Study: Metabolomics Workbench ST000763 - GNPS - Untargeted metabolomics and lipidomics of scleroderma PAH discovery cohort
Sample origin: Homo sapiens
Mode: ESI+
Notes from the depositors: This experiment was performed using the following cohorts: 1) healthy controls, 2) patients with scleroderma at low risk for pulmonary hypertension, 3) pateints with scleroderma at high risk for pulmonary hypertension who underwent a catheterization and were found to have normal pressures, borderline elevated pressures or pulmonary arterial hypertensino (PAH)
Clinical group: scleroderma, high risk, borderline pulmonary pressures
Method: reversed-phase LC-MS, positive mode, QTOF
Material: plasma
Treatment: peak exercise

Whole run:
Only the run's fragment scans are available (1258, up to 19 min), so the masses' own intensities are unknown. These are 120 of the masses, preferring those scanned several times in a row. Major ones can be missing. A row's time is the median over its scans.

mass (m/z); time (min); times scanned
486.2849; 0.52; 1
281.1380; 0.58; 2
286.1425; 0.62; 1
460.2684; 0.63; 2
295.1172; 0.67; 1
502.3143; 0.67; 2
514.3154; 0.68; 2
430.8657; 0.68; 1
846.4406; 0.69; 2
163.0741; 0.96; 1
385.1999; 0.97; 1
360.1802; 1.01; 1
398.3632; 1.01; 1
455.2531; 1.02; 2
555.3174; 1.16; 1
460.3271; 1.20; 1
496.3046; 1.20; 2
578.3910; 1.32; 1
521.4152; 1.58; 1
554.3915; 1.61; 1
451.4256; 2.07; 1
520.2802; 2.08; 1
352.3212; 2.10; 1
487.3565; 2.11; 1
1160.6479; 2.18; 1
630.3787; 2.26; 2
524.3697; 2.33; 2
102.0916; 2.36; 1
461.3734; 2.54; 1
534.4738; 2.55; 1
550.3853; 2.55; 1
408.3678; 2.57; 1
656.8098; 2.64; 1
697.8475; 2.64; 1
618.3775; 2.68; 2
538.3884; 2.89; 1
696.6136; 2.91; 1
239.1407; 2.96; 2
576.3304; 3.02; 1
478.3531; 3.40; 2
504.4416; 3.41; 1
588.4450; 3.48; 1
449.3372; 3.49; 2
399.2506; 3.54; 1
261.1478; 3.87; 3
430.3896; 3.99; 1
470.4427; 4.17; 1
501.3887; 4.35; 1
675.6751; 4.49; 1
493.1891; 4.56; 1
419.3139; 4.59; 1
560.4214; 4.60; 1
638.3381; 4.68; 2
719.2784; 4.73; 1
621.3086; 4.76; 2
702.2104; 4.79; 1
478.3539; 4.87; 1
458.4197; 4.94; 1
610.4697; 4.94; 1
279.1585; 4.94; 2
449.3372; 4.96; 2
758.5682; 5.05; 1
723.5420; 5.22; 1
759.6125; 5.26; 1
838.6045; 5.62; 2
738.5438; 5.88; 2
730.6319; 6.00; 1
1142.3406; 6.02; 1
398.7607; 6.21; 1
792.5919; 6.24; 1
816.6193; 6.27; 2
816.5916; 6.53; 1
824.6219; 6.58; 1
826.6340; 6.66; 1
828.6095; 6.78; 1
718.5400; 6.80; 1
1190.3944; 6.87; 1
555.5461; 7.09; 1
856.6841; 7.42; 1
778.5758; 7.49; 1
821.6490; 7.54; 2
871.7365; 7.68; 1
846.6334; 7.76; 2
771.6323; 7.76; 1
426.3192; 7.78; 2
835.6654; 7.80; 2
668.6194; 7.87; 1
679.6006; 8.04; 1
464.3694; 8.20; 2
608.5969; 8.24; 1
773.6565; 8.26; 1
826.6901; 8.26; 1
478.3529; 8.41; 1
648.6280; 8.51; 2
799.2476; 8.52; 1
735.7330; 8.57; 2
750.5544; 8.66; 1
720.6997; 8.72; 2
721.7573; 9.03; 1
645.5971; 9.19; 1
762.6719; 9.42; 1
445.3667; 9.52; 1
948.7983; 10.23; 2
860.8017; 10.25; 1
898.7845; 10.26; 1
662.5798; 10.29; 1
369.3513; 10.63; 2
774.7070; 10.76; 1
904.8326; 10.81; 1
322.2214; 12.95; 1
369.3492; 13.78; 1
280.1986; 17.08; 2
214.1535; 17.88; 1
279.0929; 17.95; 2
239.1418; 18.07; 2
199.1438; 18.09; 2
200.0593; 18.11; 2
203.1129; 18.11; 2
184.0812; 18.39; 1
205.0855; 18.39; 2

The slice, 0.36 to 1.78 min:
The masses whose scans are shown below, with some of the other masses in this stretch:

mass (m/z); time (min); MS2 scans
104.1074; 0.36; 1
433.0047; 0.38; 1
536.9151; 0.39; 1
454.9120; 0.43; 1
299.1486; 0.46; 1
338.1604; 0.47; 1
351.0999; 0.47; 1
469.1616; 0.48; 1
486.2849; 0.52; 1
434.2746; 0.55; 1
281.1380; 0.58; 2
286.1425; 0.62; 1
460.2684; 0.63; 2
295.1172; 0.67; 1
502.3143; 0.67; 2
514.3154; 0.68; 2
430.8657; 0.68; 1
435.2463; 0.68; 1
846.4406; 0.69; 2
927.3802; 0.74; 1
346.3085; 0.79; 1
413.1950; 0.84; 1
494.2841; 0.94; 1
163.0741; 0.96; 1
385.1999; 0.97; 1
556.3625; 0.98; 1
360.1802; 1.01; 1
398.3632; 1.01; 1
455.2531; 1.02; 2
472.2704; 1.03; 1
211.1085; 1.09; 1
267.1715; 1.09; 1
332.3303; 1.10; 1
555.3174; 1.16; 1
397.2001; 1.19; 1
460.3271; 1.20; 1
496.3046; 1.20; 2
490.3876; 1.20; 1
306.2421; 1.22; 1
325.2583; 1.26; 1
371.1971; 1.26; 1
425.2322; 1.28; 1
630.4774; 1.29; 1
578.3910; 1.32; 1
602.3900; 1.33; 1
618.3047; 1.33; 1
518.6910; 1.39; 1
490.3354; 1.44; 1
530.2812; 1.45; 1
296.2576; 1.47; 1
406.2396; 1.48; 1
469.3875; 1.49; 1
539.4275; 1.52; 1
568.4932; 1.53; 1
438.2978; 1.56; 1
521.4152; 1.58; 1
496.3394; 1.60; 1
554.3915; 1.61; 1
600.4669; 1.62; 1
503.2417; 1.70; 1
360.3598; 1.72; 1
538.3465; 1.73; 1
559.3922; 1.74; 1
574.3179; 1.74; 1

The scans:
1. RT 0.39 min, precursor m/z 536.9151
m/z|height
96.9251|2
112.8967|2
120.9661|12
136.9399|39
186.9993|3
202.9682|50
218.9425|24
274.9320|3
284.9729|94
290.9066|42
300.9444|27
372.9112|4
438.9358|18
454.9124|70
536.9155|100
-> Reads as inorganic or metal-containing ion. Confidence 0.80.

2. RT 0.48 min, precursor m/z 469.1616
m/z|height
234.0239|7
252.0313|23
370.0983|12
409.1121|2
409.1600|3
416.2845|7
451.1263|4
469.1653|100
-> Tentative composition C24H30KO7+. This ion alone may not settle the call.

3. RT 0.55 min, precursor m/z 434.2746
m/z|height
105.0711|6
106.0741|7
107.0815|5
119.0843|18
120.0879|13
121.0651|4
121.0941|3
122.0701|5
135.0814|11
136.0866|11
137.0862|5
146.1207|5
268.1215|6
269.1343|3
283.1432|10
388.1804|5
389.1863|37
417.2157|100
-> Small ions: 136.0866 C7H10N3+, 135.0814 C9H11O+, 105.0711 C8H9+.

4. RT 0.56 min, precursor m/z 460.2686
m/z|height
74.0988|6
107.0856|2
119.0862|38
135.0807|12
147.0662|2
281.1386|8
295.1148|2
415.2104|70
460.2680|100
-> Tentative composition C26H38NO6+. Confidence 0.59.
Peak assignments:
- 460.2680 = precursor
- 415.2104 = C24H31O6+ (C2H7N lost)
- 281.1386 = C15H21O5+ (C11H17NO lost)
- 135.0807 = C9H11O+
- 119.0862 = C9H11+

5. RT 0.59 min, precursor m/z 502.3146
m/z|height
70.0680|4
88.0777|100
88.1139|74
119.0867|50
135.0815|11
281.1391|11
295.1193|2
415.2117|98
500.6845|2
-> Small ions: 135.0815 C9H11O+, 119.0867 C9H11+.

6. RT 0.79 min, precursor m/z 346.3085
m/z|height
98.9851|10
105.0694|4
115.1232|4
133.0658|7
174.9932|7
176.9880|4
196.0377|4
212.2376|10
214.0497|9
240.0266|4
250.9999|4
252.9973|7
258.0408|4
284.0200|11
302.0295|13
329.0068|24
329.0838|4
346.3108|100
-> Small ions: 115.1232 C6H15N2+, 105.0694 C8H9+.

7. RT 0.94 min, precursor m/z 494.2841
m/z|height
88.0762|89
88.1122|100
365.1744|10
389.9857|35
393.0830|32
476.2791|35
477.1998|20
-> Small ions: 88.1122 C5H14N+, 88.0762 C4H10NO+.

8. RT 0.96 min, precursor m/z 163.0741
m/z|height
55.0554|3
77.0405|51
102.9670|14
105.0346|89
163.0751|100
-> Tentative composition C10H11O2+. Confidence 0.51.
Candidates for C10H10O2 [M+H]+, with the chance of each:
- Benzoylacetone, CC(=O)CC(=O)c1ccccc1 0.26
- none of these 0.74
Peak assignments:
- 163.0751 = precursor
- 105.0346 = C7H5O+ (C3H6O lost)

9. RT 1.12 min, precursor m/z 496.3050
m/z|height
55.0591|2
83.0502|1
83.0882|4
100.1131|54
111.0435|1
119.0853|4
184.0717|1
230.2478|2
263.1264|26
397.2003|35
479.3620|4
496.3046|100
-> Small ions: 119.0853 C9H11+, 100.1131 C6H14N+.

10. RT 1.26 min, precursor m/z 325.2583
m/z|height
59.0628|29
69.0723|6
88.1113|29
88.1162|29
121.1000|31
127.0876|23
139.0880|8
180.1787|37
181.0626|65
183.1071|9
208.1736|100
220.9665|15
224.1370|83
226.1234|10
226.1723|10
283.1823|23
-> Small ions: 88.1113 C5H14N+.

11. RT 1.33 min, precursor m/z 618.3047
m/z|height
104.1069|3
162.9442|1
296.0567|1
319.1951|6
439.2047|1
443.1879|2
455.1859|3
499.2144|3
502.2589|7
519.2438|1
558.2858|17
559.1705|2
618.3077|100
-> Candidate ion formulas, none certain: C36H44NO8+ 0.13. Neutral losses: C2H4O2 to 558.2858. Small ions: 104.1069 C5H14NO+. Often a marker: 104.1069 (choline); isomers are possible.

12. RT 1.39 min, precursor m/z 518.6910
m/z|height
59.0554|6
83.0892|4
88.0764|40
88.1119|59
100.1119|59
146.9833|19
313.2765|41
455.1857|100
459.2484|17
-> Small ions: 100.1119 C6H14N+, 88.1119 C5H14N+, 88.0764 C4H10NO+.

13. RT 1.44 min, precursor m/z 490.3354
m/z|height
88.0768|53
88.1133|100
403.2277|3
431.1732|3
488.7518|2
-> Candidate ion formulas, none certain: C25H48NO8+ 0.19. Small ions: 88.1133 C5H14N+, 88.0768 C4H10NO+.

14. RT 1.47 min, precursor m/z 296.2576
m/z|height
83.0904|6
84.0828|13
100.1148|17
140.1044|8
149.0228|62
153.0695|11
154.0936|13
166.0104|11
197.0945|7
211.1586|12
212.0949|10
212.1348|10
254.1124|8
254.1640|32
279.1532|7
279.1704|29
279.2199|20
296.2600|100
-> Tentative composition C18H34NO2+.

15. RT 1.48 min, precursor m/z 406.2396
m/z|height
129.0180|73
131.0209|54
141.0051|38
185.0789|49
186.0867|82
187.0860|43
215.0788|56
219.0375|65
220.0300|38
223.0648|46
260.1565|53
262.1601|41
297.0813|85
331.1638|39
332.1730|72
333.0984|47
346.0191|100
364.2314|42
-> Reads as siloxane background ion. This scan alone may not settle the call. Confidence 0.81.

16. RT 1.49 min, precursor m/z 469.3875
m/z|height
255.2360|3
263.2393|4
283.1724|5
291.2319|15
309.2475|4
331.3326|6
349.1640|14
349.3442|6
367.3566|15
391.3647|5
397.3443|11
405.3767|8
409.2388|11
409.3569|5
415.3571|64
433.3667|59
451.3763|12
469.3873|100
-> C28H53O5+; most likely C28H52O5 as [M+H]+. No structure assigned. This scan alone may not settle the call. Confidence 0.71.
Peak assignments:
- 469.3873 = precursor
- 451.3763 = C28H51O4+ (H2O lost)
- 433.3667 = C28H49O3+ (2 H2O lost)
- 415.3571 = C28H47O2+ (3 H2O lost)
- 367.3566 = C24H47O2+ (C4H6O3 lost)
- 263.2393 = C18H31O+

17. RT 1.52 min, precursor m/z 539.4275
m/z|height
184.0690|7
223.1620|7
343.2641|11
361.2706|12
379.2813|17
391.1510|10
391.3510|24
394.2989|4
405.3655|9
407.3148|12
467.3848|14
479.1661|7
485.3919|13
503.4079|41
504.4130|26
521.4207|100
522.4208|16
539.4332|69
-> Tentative composition C32H59O6+. This scan alone may not settle the call. Confidence 0.73.
Candidates for C32H58O6 [M+H]+, with the chance of each:
- 13,20-dioxodotriacontanedioic acid, O=C(O)CCCCCCCCCCCC(=O)CCCCCCC(=O)CCCCCCCCCCCC(=O)O 0.12
- none of these 0.88
Peak assignments:
- 539.4332 = precursor
- 521.4207 = C32H57O5+ (H2O lost)
- 503.4079 = C32H55O4+ (2 H2O lost)
- 407.3148 = C25H43O4+ (C7H16O2 lost)

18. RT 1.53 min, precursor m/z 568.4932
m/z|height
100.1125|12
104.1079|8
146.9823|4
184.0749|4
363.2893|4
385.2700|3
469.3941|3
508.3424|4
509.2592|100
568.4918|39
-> Small ions: 104.1079 C5H14NO+, 100.1125 C6H14N+.

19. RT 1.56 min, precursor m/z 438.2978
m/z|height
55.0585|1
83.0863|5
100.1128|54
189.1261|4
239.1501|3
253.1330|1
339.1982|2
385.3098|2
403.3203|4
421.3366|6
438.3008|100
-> Tentative composition C26H41NNaO3+. This ion alone may not settle the call. Confidence 0.57.
Peak assignments:
- 438.3008 = precursor
- 189.1261 = C11H18NaO+
- 100.1128 = C6H14N+
- 83.0863 = C6H11+

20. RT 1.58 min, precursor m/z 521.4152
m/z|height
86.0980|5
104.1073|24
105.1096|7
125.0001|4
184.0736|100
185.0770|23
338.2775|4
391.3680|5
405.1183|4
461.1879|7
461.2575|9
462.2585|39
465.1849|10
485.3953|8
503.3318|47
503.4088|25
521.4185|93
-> Neutral losses: H2O to 503.4088. Small ions: 104.1073 C5H14NO+. Often a marker: 104.1073 (choline); isomers are possible.

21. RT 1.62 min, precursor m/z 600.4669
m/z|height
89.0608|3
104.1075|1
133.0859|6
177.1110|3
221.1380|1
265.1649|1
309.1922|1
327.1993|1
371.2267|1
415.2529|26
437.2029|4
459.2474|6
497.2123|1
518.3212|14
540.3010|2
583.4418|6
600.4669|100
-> Tentatively Polidocanol, CCCCCCCCCCCCOCCOCCOCCOCCOCCOCCOCCOCCOCCO or a related isomer (C30H62O10, [M+NH4]+). Confidence 0.66. Class: Organooxygen compounds.
Peak assignments:
- 600.4669 = precursor
- 583.4418 = C30H63O10+ (NH3 lost)
- 415.2529 = C18H39O10+ (C12H27N lost)
- 371.2267 = C16H35O9+
- 221.1380 = C10H21O5+
- 133.0859 = C6H13O3+
- 89.0608 = C4H9O2+

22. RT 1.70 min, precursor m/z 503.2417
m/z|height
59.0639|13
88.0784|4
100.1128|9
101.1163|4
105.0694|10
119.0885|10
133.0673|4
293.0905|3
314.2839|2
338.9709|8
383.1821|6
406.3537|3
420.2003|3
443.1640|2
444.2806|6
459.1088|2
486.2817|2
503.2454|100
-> Small ions: 105.0694 C8H9+, 100.1128 C6H14N+.

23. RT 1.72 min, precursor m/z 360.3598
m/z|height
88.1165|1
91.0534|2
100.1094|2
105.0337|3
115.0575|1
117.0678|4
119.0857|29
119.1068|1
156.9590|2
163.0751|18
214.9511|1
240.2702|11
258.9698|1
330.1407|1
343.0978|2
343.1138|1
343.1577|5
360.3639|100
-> Tentative composition C25H46N+. Confidence 0.79.
Peak assignments:
- 360.3639 = precursor
- 240.2702 = C16H34N+ (C9H12 lost)
- 119.0857 = C9H11+
- 91.0534 = C7H7+

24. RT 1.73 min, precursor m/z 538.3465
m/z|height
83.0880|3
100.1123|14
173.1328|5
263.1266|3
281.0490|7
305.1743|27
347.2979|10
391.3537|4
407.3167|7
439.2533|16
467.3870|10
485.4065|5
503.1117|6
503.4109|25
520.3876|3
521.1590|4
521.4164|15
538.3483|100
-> Small ions: 173.1328 C13H17+, 100.1123 C6H14N+.

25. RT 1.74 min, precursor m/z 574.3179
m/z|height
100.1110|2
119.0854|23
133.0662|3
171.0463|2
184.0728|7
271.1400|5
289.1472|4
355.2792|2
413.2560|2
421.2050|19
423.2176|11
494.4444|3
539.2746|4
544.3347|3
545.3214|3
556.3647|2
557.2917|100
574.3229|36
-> Neutral losses: NH3 to 557.2917. Small ions: 119.0854 C9H11+.

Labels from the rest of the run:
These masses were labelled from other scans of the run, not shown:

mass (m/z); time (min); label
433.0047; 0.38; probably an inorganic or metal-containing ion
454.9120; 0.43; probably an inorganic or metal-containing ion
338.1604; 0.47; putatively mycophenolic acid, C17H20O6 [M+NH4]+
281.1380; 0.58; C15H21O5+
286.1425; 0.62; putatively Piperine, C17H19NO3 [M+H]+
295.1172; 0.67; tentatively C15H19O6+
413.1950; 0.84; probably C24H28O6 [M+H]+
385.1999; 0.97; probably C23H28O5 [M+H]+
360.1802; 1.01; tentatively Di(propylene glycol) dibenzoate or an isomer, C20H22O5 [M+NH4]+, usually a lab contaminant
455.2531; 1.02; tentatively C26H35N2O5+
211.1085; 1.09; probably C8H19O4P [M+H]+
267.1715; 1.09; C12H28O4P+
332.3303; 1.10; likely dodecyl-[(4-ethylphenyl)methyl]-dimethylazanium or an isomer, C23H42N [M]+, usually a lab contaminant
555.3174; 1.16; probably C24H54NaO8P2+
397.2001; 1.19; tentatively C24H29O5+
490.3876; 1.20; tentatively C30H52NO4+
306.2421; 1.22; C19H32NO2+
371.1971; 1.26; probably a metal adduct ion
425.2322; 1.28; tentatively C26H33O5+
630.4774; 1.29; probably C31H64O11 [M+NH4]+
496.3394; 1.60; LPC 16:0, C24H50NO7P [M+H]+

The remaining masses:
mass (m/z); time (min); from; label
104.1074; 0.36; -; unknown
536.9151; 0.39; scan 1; probably an inorganic or metal-containing ion
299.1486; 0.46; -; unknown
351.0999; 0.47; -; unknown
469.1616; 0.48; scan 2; tentatively C24H30KO7+
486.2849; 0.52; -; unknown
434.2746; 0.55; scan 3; unknown
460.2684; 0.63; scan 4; tentatively C26H38NO6+
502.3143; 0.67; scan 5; unknown
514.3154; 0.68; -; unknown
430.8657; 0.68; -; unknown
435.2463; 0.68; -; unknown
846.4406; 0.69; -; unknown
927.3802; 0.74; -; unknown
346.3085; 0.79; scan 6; unknown
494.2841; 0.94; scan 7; unknown
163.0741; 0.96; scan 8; tentatively C10H11O2+
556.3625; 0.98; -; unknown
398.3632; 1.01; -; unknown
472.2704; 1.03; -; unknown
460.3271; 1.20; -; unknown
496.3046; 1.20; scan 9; unknown
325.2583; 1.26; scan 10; unknown
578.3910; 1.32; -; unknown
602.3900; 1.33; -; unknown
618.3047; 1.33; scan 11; unknown
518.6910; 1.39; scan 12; unknown
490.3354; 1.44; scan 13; unknown
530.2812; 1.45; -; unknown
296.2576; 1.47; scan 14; tentatively C18H34NO2+
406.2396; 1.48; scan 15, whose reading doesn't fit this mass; unknown
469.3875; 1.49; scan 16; probably C28H52O5 [M+H]+
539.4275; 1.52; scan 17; tentatively C32H59O6+
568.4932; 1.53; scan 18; unknown
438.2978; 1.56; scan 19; tentatively C26H41NNaO3+
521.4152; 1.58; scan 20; unknown
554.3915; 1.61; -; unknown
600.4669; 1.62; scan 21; tentatively Polidocanol or an isomer, C30H62O10 [M+NH4]+, usually a lab contaminant
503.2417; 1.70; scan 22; unknown
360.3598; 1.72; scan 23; tentatively C25H46N+
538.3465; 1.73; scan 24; unknown
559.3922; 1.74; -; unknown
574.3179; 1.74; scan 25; unknown